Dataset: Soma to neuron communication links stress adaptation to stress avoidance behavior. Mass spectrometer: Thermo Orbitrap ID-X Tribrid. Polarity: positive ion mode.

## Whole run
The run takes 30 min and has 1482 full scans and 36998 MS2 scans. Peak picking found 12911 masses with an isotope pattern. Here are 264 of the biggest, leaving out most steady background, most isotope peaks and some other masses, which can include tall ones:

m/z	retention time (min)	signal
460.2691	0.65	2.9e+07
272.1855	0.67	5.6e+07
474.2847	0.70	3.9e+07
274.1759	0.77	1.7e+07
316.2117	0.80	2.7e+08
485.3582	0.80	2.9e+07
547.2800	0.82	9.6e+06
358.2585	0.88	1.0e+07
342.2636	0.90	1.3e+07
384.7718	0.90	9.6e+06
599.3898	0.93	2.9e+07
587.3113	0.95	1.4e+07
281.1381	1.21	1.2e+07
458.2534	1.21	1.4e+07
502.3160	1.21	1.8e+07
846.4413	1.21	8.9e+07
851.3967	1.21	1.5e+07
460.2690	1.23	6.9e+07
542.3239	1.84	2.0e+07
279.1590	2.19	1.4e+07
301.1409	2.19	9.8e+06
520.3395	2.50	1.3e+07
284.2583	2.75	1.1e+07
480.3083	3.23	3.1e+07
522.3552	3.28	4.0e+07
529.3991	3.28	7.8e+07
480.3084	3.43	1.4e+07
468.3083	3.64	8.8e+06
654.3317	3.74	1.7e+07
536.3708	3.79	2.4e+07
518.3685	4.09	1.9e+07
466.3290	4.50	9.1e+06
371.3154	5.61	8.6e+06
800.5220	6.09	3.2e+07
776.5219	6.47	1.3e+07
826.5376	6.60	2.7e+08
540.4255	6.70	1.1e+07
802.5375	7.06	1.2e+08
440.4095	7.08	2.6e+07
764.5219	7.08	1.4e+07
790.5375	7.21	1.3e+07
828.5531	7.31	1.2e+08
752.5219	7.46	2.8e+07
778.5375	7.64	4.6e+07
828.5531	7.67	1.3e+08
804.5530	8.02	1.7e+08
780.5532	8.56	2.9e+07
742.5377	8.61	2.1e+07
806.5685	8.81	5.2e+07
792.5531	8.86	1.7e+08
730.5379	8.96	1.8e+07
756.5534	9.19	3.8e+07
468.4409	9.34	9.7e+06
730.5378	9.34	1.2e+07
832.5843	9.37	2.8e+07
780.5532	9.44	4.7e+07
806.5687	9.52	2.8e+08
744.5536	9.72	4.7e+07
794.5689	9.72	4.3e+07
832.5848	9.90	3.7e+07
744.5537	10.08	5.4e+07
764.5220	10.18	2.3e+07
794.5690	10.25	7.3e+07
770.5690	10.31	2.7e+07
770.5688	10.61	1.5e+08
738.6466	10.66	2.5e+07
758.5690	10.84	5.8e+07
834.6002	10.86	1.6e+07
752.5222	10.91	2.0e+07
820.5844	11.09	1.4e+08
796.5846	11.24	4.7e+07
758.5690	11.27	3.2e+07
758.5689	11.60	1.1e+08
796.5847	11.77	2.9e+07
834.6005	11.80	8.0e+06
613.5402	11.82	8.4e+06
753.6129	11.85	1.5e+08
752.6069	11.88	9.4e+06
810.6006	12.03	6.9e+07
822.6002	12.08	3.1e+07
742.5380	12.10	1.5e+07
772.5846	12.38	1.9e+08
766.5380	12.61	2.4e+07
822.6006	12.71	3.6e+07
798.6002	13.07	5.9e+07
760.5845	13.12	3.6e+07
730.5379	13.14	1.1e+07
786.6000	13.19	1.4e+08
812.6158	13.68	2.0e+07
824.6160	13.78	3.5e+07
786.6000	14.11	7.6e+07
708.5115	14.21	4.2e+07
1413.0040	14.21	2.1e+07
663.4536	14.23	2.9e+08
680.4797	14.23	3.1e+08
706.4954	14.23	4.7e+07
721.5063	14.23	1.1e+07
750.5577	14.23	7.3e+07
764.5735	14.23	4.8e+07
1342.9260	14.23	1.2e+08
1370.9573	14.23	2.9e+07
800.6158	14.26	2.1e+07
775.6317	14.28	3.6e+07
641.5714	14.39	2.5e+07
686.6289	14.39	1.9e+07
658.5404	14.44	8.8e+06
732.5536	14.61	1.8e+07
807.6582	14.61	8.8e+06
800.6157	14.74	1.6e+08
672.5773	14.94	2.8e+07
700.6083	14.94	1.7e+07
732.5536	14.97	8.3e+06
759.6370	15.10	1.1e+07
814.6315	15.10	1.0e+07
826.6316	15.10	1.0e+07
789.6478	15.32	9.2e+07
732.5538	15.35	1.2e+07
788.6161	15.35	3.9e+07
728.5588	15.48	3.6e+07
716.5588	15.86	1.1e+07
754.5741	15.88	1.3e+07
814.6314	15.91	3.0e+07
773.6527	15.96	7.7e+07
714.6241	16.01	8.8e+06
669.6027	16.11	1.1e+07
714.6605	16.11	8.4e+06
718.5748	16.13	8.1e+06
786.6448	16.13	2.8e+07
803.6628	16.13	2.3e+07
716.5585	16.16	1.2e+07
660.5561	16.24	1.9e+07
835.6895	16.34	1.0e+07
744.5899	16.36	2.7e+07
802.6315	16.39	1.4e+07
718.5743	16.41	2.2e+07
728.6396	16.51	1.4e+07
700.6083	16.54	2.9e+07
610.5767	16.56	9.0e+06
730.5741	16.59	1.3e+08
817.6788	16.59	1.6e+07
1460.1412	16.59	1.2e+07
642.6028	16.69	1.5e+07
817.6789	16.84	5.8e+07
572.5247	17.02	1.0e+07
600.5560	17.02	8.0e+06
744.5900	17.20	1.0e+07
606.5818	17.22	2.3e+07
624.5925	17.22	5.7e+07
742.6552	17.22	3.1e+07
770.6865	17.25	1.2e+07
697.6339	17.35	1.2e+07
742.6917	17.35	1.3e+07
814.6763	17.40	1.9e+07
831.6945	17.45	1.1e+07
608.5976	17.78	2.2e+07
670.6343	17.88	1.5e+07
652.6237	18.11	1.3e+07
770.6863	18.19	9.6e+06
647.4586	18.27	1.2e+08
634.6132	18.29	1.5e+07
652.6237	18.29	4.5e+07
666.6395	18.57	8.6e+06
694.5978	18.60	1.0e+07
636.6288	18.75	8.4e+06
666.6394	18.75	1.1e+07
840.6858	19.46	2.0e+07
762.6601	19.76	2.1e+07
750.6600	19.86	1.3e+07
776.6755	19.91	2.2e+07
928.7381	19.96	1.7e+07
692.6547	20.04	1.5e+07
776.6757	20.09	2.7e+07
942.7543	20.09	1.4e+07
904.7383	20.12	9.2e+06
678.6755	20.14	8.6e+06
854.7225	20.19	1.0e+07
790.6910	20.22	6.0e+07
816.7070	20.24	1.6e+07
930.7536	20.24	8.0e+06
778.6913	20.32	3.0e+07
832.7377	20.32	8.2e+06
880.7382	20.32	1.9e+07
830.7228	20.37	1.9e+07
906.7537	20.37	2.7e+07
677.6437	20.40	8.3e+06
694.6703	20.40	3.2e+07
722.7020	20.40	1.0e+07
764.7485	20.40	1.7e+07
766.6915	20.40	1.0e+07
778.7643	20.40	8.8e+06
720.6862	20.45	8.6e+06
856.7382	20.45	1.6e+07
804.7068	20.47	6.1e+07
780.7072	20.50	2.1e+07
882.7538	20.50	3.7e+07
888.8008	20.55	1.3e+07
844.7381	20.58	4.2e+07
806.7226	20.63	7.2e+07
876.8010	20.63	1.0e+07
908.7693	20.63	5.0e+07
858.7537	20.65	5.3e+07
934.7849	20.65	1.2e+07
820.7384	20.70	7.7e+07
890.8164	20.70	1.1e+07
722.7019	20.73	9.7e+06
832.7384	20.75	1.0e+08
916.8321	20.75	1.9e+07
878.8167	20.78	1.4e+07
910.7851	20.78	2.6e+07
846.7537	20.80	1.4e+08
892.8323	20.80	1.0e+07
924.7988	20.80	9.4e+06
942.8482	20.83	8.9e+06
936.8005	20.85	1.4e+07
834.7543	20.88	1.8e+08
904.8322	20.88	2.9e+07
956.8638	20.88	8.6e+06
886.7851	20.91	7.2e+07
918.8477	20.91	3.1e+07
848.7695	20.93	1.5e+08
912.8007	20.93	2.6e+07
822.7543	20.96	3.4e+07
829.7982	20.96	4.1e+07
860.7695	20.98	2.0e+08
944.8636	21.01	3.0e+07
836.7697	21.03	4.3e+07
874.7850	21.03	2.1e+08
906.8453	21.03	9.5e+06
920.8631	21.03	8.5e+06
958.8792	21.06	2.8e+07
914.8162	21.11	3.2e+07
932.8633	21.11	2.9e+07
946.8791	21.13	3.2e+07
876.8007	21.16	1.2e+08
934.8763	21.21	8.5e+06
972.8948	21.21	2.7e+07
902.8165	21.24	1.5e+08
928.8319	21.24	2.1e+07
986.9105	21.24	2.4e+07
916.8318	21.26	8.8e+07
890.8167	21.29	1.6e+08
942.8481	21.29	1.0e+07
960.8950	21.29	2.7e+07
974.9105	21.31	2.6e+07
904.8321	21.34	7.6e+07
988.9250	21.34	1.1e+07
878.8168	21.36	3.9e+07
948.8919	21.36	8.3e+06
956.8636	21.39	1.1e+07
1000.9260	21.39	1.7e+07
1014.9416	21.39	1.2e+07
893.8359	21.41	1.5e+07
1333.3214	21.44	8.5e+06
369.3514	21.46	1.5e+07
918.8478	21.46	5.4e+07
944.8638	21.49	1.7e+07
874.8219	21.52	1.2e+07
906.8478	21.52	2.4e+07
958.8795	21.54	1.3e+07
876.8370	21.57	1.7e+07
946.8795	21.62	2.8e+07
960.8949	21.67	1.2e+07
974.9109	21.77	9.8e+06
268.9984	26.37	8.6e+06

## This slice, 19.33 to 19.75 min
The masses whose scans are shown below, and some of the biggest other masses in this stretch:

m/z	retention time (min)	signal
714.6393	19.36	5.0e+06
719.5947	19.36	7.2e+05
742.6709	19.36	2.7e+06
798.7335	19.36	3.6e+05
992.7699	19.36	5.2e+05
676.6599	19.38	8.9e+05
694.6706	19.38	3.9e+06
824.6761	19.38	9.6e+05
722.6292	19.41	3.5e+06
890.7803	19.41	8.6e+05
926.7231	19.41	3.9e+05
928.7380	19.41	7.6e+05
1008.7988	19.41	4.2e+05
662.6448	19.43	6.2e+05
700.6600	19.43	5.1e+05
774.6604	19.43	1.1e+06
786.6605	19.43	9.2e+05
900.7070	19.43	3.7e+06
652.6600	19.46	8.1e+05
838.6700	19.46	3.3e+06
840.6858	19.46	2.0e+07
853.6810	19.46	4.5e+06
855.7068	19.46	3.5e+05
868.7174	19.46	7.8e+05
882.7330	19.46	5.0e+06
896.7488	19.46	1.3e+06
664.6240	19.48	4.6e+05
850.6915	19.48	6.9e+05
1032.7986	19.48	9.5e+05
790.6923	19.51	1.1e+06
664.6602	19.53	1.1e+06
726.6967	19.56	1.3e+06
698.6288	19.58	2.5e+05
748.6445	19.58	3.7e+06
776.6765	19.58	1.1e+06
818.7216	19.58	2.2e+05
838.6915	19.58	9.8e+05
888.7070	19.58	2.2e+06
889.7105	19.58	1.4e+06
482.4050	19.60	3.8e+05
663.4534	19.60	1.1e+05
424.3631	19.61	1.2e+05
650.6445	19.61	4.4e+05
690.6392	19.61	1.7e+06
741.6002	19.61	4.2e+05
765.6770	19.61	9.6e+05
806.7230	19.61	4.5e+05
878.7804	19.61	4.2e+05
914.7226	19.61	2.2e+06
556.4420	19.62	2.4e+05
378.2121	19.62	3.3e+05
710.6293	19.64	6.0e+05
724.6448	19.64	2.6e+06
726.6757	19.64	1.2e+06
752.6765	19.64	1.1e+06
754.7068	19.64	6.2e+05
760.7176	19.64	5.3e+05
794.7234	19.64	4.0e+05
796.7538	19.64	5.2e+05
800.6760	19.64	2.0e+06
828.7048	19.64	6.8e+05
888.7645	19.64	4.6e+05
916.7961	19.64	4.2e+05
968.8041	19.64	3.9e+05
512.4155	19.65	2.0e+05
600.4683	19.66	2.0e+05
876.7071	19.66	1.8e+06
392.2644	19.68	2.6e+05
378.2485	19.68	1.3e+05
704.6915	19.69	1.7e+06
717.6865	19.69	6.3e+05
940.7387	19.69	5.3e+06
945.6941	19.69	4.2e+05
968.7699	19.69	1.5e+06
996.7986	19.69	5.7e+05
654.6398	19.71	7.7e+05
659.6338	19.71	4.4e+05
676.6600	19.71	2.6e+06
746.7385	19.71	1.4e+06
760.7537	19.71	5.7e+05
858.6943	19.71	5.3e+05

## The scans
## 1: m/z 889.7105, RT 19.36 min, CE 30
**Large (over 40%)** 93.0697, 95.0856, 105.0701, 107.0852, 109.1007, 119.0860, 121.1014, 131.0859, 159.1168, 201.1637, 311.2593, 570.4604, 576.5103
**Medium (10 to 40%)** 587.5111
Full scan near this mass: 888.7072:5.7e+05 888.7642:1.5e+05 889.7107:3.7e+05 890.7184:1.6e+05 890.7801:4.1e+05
Composition C57H94NO6+; not identified further. The selected precursor is its M+1 isotope peak.

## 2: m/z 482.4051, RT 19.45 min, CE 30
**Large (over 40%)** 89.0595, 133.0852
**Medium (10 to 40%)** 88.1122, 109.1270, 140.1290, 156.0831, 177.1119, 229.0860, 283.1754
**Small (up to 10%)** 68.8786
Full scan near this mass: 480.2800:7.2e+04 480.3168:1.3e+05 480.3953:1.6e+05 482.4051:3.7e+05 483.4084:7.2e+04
Likely formula C25H52O7 ([M+NH4]+, ion C25H56NO7+).
Possible structures for C25H52O7 [M+NH4]+ (probability):
  CCCCCCCCCCCCCOCCOCCOCCOCCOCCOCCO 0.28
  CCCCCCCCCCCC(C)OCCOCCOCCOCCOCCOCCO (in silico) 0.06
  something else 0.66
Peak assignments:
  283.1754: C12H27O7+

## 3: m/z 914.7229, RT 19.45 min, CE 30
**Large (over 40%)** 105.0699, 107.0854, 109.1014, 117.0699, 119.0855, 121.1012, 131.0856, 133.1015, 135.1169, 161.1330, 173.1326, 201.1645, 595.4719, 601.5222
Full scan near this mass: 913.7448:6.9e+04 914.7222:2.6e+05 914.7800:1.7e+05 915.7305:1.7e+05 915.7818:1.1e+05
Composition C59H96NO6+; not identified further.
Peak assignments:
  601.5222: C42H67NO+•
  595.4719: C39H63O4+
  173.1326: C13H17+
  161.1330: C12H17+
  135.1169: C10H15+
  133.1015: C10H13+
  131.0856: C10H11+
  121.1012: C9H13+
  119.0855: C9H11+
  117.0699: C9H9+
  109.1014: C8H13+
  107.0854: C8H11+
  105.0699: C8H9+

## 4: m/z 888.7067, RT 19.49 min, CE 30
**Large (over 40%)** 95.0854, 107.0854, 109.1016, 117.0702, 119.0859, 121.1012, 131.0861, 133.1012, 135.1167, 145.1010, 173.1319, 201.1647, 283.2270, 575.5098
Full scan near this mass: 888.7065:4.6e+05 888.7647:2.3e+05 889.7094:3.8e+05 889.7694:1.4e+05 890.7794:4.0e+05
Composition C57H94NO6+; not identified further.
Peak assignments:
  283.2270: C17H31O3+
  173.1319: C13H17+
  145.1010: C11H13+
  135.1167: C10H15+
  133.1012: C10H13+
  131.0861: C10H11+
  121.1012: C9H13+
  119.0859: C9H11+
  117.0702: C9H9+
  109.1016: C8H13+
  107.0854: C8H11+
  95.0854: C7H11+

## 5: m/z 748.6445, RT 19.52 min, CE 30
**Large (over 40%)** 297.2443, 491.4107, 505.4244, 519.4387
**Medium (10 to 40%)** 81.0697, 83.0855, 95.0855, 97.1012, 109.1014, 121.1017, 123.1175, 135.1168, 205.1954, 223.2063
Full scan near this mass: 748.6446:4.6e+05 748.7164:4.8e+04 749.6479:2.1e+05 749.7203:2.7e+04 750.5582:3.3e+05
Composition C46H86NO6+; not identified further. Likely class: Glycerolipids.
Peak assignments:
  519.4387: C33H59O4+
  505.4244: C32H57O4+
  297.2443: C21H31N+•
  205.1954: C15H25+
  135.1168: C10H15+
  123.1175: C9H15+
  121.1017: C9H13+
  109.1014: C8H13+
  97.1012: C7H13+
  95.0855: C7H11+
  83.0855: C6H11+
  81.0697: C6H9+

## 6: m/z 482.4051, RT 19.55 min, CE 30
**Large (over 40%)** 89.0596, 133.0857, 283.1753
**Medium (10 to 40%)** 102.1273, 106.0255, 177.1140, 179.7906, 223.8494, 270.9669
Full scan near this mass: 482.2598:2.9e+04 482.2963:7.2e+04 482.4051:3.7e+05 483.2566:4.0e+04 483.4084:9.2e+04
Composition C25H56NO7+; not identified further.
Peak assignments:
  283.1753: C12H27O7+

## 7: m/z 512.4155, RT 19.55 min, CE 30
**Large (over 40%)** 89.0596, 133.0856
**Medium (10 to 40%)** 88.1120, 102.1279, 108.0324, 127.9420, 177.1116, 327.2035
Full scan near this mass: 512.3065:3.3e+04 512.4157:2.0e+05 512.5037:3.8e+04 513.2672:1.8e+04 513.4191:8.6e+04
Composition C26H58NO8+; not identified further. Likely class: Organooxygen compounds.
Peak assignments:
  177.1116: C8H17O4+
  133.0856: C6H13O3+
  89.0596: C4H9O2+

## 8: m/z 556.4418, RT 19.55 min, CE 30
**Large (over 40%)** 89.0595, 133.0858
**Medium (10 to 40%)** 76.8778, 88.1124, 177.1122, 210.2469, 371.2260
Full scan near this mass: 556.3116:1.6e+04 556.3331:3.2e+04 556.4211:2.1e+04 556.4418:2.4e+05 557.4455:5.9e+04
Composition C28H62NO9+; not identified further.
Peak assignments:
  371.2260: C16H35O9+
  177.1122: C8H17O4+
  133.0858: C6H13O3+
  89.0595: C4H9O2+

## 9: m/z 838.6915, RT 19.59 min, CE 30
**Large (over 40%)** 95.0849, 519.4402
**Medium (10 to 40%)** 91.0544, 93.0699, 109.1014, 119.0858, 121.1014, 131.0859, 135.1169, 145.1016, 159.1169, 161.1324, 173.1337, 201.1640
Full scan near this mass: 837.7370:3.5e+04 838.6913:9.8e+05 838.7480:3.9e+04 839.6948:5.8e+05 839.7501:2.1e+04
Likely formula C53H88O6 ([M+NH4]+, ion C53H92NO6+). Likely class: Glycerolipids.
Peak assignments:
  519.4402: C33H59O4+
  201.1640: C15H21+
  161.1324: C12H17+
  159.1169: C12H15+
  145.1016: C11H13+
  135.1169: C10H15+
  131.0859: C10H11+
  121.1014: C9H13+
  119.0858: C9H11+
  109.1014: C8H13+
  95.0849: C7H11+
  93.0699: C7H9+
  91.0544: C7H7+

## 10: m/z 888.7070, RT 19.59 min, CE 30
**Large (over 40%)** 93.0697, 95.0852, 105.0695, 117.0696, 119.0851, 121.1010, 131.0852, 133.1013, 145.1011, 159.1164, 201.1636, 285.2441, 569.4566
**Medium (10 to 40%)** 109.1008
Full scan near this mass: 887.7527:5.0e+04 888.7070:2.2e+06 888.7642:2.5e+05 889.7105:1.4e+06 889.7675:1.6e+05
Composition C57H94NO6+; not identified further.
Peak assignments:
  569.4566: C37H61O4+
  285.2441: C20H31N+•
  201.1636: C15H21+
  159.1164: C12H15+
  145.1011: C11H13+
  133.1013: C10H13+
  131.0852: C10H11+
  121.1010: C9H13+
  119.0851: C9H11+
  117.0696: C9H9+
  109.1008: C8H13+
  105.0695: C8H9+
  95.0852: C7H11+
  93.0697: C7H9+

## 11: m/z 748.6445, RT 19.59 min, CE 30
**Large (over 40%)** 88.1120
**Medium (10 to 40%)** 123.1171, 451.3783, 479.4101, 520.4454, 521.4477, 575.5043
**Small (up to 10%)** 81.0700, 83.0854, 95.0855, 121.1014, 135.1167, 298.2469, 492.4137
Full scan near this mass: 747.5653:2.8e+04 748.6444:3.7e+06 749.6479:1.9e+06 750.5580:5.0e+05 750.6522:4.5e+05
Composition C46H86NO6+; not identified further. Likely class: Glycerolipids.
Peak assignments:
  451.3783: C28H51O4+
  135.1167: C10H15+
  123.1171: C9H15+
  121.1014: C9H13+
  95.0855: C7H11+
  83.0854: C6H11+
  81.0700: C6H9+

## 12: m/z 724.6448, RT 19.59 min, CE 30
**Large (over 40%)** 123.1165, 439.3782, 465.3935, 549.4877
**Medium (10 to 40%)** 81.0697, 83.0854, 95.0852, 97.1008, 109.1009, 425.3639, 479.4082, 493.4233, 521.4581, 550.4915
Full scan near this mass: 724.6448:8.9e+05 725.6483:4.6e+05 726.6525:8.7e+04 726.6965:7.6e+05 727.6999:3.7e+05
triacylglycerol; TG 41:1; C44H82O6; [M+NH4]+.
Peak assignments:
  549.4877: C35H65O4+
  493.4233: C31H57O4+
  479.4082: C30H55O4+
  465.3935: C29H53O4+
  439.3782: C27H51O4+
  123.1165: C9H15+
  109.1009: C8H13+
  97.1008: C7H13+
  95.0852: C7H11+
  83.0854: C6H11+
  81.0697: C6H9+

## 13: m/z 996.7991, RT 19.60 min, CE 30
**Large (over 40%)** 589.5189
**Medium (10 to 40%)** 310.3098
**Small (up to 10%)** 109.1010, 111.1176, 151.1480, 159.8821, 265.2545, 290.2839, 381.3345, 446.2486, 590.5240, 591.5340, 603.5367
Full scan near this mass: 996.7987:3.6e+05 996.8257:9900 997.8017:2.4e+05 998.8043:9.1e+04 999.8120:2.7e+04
[M+H]+ of C58H110NO9P; a weak lead is CCCCCC=CCC=CCCCCCCCC(=O)OC(COC(=O)CCCCCCCCCCCCCCCC)COP(=O)(O)OCCNC(=O)CCCCCCCCCCCCCCCCC or something close to it.
Possible structures for C58H110NO9P [M+H]+ (probability):
  CCCCCC=CCC=CCCCCCCCC(=O)OC(COC(=O)CCCCCCCCCCCCCCCC)COP(=O)(O)OCCNC(=O)CCCCCCCCCCCCCCCCC 0.19
  CCCCCC=CCC=CCCCCCCCC(=O)OCC(COP(=O)(O)OCCNC(=O)CCCCCCCCCCCCCCCCC)OC(=O)CCCCCCCCCCCCCCCC 0.13
  something else 0.68
Peak assignments:
  589.5189: C38H69O4+
  310.3098: C20H40NO+
  111.1176: C8H15+
  109.1010: C8H13+

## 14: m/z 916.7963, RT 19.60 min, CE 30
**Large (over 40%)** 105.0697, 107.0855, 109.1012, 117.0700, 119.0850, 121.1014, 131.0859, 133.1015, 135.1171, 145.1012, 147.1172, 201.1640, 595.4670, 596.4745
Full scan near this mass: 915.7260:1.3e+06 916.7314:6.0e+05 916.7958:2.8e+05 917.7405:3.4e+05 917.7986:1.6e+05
Ion formula probably C57H106NO7+. The spectrum may be mixed.
Peak assignments:
  201.1640: C15H21+
  147.1172: C11H15+
  145.1012: C11H13+
  135.1171: C10H15+
  133.1015: C10H13+
  131.0859: C10H11+
  121.1014: C9H13+
  119.0850: C9H11+
  117.0700: C9H9+
  109.1012: C8H13+
  107.0855: C8H11+
  105.0697: C8H9+

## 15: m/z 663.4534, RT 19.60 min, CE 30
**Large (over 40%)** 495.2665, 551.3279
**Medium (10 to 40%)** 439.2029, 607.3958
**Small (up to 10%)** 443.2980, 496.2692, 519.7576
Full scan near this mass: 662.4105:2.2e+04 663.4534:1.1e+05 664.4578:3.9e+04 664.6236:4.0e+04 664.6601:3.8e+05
Likely Tris(2,4-di-tert-butylphenyl)phosphate, CC(C)(C)c1ccc(OP(=O)(Oc2ccc(C(C)(C)C)cc2C(C)(C)C)Oc2ccc(C(C)(C)C)cc2C(C)(C)C)c(C(C)(C)C)c1 (C42H63O4P, [M+H]+).

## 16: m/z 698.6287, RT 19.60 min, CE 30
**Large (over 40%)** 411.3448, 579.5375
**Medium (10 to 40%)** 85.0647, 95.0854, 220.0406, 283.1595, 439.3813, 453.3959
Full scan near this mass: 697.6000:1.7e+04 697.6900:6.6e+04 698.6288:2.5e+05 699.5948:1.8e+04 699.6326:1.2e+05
Composition C42H84NO6+; not identified further.

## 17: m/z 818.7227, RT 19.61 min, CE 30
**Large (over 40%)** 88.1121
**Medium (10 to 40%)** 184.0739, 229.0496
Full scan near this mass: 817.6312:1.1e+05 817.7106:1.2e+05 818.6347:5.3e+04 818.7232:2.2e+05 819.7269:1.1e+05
Ion formula probably C51H96NO6+. A better scan would help confirm this.
Peak assignments:
  88.1121: C5H14N+

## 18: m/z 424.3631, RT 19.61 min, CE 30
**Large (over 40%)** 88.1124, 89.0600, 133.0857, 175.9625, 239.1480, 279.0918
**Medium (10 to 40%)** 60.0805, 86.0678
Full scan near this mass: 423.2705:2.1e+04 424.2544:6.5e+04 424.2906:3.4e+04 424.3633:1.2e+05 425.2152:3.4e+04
Ion formula probably C22H50NO6+. The spectrum may be mixed.
Peak assignments:
  239.1480: C10H23O6+

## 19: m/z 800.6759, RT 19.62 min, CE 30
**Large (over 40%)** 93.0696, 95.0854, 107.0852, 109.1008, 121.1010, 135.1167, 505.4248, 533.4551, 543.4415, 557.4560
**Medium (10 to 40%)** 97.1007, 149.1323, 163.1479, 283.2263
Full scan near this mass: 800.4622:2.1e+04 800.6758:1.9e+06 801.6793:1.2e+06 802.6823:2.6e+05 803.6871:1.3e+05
Lipid: TG 47:5 (C50H86O6, [M+NH4]+). Only the total of carbons and double bonds is known.
Peak assignments:
  557.4560: C36H61O4+
  533.4551: C34H61O4+
  505.4248: C32H57O4+
  283.2263: C17H31O3+
  163.1479: C12H19+
  149.1323: C11H17+
  135.1167: C10H15+
  121.1010: C9H13+
  109.1008: C8H13+
  107.0852: C8H11+
  97.1007: C7H13+
  95.0854: C7H11+
  93.0696: C7H9+

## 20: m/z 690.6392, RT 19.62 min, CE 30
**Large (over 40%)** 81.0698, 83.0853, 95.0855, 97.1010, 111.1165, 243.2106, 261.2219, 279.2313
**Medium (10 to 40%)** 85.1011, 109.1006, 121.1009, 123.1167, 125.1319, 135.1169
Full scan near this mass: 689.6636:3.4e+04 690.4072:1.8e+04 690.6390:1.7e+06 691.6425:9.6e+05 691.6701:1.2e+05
Likely formula C44H80O4 ([M+NH4]+, ion C44H84NO4+).
Peak assignments:
  279.2313: C18H31O2+
  243.2106: C18H27+
  135.1169: C10H15+
  125.1319: C9H17+
  123.1167: C9H15+
  121.1009: C9H13+
  111.1165: C8H15+
  109.1006: C8H13+
  97.1010: C7H13+
  95.0855: C7H11+
  85.1011: C6H13+
  83.0853: C6H11+
  81.0698: C6H9+

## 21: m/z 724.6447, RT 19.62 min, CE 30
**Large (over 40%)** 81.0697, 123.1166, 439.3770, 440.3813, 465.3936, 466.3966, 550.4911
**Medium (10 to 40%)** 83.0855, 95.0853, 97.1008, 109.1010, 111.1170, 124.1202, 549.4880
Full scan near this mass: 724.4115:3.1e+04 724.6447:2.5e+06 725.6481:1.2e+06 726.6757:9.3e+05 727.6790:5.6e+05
Level 3: TG 41:1 | C44H82O6 | [M+NH4]+.
Peak assignments:
  549.4880: C35H65O4+
  465.3936: C29H53O4+
  439.3770: C27H51O4+
  123.1166: C9H15+
  111.1170: C8H15+
  109.1010: C8H13+
  97.1008: C7H13+
  95.0853: C7H11+
  83.0855: C6H11+
  81.0697: C6H9+

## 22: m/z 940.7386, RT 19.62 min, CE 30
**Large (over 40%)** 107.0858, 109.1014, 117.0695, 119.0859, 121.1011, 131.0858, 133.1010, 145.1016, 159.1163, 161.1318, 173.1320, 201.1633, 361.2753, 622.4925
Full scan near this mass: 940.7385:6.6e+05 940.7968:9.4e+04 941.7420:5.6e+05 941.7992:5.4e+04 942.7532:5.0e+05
Composition C61H98NO6+; not identified further.
Peak assignments:
  361.2753: C26H35N+•
  201.1633: C15H21+
  173.1320: C13H17+
  161.1318: C12H17+
  159.1163: C12H15+
  145.1016: C11H13+
  133.1010: C10H13+
  131.0858: C10H11+
  121.1011: C9H13+
  119.0859: C9H11+
  117.0695: C9H9+
  109.1014: C8H13+
  107.0858: C8H11+

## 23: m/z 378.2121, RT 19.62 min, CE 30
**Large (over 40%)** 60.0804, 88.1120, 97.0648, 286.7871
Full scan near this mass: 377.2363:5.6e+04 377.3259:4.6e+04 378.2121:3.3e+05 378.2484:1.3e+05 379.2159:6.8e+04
Ion formula probably C17H32NO8+. A better scan would help confirm this.
Peak assignments:
  97.0648: C6H9O+
  88.1120: C5H14N+
  60.0804: C3H10N+

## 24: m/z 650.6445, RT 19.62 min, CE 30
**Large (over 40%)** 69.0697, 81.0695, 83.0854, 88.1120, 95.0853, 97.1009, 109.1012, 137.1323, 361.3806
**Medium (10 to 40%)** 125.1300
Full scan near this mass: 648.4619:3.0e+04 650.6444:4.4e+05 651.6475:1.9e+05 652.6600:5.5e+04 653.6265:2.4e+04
Composition C42H84NO3+; not identified further.
Peak assignments:
  137.1323: C10H17+
  109.1012: C8H13+
  97.1009: C7H13+
  95.0853: C7H11+
  83.0854: C6H11+
  81.0695: C6H9+
  69.0697: C5H9+

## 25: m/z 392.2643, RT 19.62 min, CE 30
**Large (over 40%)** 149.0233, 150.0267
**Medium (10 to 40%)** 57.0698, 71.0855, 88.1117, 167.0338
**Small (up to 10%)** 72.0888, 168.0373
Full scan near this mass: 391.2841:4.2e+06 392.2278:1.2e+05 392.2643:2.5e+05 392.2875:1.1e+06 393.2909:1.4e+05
Ion formula probably C19H38NO7+. This ion alone may not settle the call. The spectrum may be mixed.
Peak assignments:
  167.0338: C8H7O4+
  149.0233: C8H5O3+
  88.1117: C5H14N+
  71.0855: C5H11+
  57.0698: C4H9+

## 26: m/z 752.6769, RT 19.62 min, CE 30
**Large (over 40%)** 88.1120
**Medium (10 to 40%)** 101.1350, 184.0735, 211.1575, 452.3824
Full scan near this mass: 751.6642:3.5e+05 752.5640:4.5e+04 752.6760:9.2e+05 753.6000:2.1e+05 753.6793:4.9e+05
Composition C46H90NO6+; not identified further. Likely class: Glycerolipids. A better scan would help confirm this.

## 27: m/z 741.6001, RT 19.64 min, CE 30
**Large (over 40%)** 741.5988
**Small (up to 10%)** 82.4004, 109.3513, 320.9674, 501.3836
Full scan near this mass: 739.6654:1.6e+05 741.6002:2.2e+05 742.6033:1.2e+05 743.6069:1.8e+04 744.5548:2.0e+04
Ion formula probably C45H82NaO6+. This ion alone may not settle the call.

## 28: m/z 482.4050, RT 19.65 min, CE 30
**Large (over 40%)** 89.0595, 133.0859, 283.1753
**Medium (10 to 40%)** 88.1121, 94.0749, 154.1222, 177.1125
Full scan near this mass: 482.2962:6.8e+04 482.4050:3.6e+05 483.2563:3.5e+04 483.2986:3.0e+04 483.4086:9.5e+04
Composition C25H56NO7+; not identified further. Likely class: Organooxygen compounds.
Peak assignments:
  283.1753: C12H27O7+
  154.1222: C9H16NO+

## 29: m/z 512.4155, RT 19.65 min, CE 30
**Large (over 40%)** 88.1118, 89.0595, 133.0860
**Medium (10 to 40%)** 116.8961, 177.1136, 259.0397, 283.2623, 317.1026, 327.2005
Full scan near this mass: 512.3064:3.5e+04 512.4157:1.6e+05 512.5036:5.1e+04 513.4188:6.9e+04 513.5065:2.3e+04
Composition C26H58NO8+; not identified further.
Peak assignments:
  327.2005: C14H31O8+
  177.1136: C11H15NO+•
  133.0860: C6H13O3+
  89.0595: C4H9O2+

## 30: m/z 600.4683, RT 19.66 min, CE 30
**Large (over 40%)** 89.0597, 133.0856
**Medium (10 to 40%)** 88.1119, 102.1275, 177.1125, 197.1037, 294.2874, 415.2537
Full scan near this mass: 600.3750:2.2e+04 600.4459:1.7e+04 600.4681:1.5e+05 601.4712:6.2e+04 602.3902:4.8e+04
Composition C30H66NO10+; not identified further.
Peak assignments:
  415.2537: C18H39O10+
  197.1037: C10H15NO3+•
  177.1125: C8H17O4+
  133.0856: C6H13O3+
  89.0597: C4H9O2+

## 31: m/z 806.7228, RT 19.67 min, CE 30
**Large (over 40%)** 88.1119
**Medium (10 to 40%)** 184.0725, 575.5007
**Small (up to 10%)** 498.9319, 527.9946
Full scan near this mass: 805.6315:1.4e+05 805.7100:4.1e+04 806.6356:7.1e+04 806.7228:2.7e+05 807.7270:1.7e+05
Composition C50H96NO6+; not identified further.
Peak assignments:
  575.5007: C37H67O4+

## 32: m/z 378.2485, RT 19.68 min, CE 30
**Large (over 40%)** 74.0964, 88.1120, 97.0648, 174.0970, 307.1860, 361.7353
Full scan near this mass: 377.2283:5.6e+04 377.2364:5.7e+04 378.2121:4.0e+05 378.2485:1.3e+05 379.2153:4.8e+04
Ion formula probably C18H36NO7+. A better scan would help confirm this. The spectrum may be mixed.
Peak assignments:
  97.0648: C6H9O+
  88.1120: C5H14N+
  74.0964: C4H12N+

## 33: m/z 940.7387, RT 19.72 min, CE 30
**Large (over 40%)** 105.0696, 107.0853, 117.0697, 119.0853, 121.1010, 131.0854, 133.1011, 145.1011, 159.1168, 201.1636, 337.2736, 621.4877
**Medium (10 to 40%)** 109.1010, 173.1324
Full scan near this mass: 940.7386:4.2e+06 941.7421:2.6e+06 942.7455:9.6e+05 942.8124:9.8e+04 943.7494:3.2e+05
triacylglycerol; TG 58:12; C61H94O6; [M+NH4]+.
Peak assignments:
  621.4877: C41H65O4+
  337.2736: C21H37O3+
  201.1636: C15H21+
  173.1324: C13H17+
  159.1168: C12H15+
  145.1011: C11H13+
  133.1011: C10H13+
  131.0854: C10H11+
  121.1010: C9H13+
  119.0853: C9H11+
  117.0697: C9H9+
  109.1010: C8H13+
  107.0853: C8H11+
  105.0696: C8H9+

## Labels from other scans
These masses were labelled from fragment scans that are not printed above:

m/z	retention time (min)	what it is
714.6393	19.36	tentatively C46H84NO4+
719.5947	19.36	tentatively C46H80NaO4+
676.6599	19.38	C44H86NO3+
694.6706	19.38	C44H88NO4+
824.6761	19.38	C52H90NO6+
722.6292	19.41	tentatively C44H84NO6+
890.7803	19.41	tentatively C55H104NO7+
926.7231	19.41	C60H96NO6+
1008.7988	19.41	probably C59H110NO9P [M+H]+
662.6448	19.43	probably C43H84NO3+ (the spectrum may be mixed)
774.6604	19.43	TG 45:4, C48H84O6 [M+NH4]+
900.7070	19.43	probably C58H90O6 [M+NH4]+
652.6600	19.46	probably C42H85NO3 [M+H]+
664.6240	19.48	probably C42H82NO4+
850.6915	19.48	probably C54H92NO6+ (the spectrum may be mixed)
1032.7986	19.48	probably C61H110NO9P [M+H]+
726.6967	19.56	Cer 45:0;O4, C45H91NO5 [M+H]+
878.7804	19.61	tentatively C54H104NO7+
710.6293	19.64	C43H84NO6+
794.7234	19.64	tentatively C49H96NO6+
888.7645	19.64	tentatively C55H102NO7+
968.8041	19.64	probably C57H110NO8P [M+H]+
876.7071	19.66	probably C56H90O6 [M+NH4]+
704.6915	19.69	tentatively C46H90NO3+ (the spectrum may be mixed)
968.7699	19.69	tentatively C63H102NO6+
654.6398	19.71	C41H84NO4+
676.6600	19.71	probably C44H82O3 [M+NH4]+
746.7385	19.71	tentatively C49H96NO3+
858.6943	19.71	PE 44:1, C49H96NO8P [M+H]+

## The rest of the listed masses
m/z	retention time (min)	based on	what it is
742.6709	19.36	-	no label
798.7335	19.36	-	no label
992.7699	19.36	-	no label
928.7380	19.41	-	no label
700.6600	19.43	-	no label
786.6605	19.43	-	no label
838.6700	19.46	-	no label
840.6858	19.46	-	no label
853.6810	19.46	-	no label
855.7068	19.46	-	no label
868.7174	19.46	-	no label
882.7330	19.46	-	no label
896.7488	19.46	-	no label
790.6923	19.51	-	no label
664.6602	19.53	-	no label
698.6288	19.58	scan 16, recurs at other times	probably C42H84NO6+ (perhaps background, or a peak's tail)
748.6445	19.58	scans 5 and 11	C46H86NO6+
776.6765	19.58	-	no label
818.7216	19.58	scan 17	tentatively C51H96NO6+
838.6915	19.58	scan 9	probably C53H88O6 [M+NH4]+
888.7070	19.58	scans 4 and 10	C57H94NO6+
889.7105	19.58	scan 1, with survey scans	probably an isotope peak of 888.7070
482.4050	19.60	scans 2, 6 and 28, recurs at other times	probably C25H52O7 [M+NH4]+ (perhaps background, or a peak's tail)
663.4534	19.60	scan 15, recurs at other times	likely Tris(2,4-di-tert-butylphenyl)phosphate, C42H63O4P [M+H]+, usually a lab contaminant (perhaps background, or a peak's tail)
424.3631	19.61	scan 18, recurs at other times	tentatively C22H50NO6+ (the spectrum may be mixed) (perhaps background, or a peak's tail)
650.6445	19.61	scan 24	C42H84NO3+
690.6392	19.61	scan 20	probably C44H80O4 [M+NH4]+
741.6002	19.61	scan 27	tentatively C45H82NaO6+
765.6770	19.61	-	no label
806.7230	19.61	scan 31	C50H96NO6+
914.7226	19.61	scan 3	C59H96NO6+
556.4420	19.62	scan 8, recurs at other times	C28H62NO9+ (perhaps background, or a peak's tail)
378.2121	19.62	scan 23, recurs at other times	tentatively C17H32NO8+ (perhaps background, or a peak's tail)
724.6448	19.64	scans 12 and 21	TG 41:1, C44H82O6 [M+NH4]+
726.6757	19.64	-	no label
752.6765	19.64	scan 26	probably C46H90NO6+
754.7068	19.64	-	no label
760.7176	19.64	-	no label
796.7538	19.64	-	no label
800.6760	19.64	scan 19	TG 47:5, C50H86O6 [M+NH4]+
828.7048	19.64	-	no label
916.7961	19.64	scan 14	tentatively C57H106NO7+ (the spectrum may be mixed)
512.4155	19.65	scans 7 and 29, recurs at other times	C26H58NO8+ (perhaps background, or a peak's tail)
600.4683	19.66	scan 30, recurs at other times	C30H66NO10+ (perhaps background, or a peak's tail)
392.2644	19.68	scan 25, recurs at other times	tentatively C19H38NO7+ (the spectrum may be mixed) (perhaps background, or a peak's tail)
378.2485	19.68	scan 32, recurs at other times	tentatively C18H36NO7+ (the spectrum may be mixed) (perhaps background, or a peak's tail)
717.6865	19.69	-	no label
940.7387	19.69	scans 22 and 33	TG 58:12, C61H94O6 [M+NH4]+
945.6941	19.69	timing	probably [M+Na]+ of the molecule that gives 940.7387 (TG 58:12)
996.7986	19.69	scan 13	tentatively CCCCCC=CCC=CCCCCCCCC(=O)OC(COC(=O)CCCCCCCCCCCCCCCC)COP(=O)(O)OCCNC(=O)CCCCCCCCCCCCCCCCC or an isomer, C58H110NO9P [M+H]+
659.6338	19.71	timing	probably [M+H]+ of the molecule that gives 676.6600 (C44H82O3)
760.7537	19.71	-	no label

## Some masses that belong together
- At 19.69 min, 2 masses probably come from one molecule, TG 58:12 (C61H94O6): 940.7387 [M+NH4]+ and 945.6941 [M+Na]+.
- At 19.71 min, 2 masses probably come from one molecule, C44H82O3: 676.6600 [M+NH4]+ and 659.6338 [M+H]+.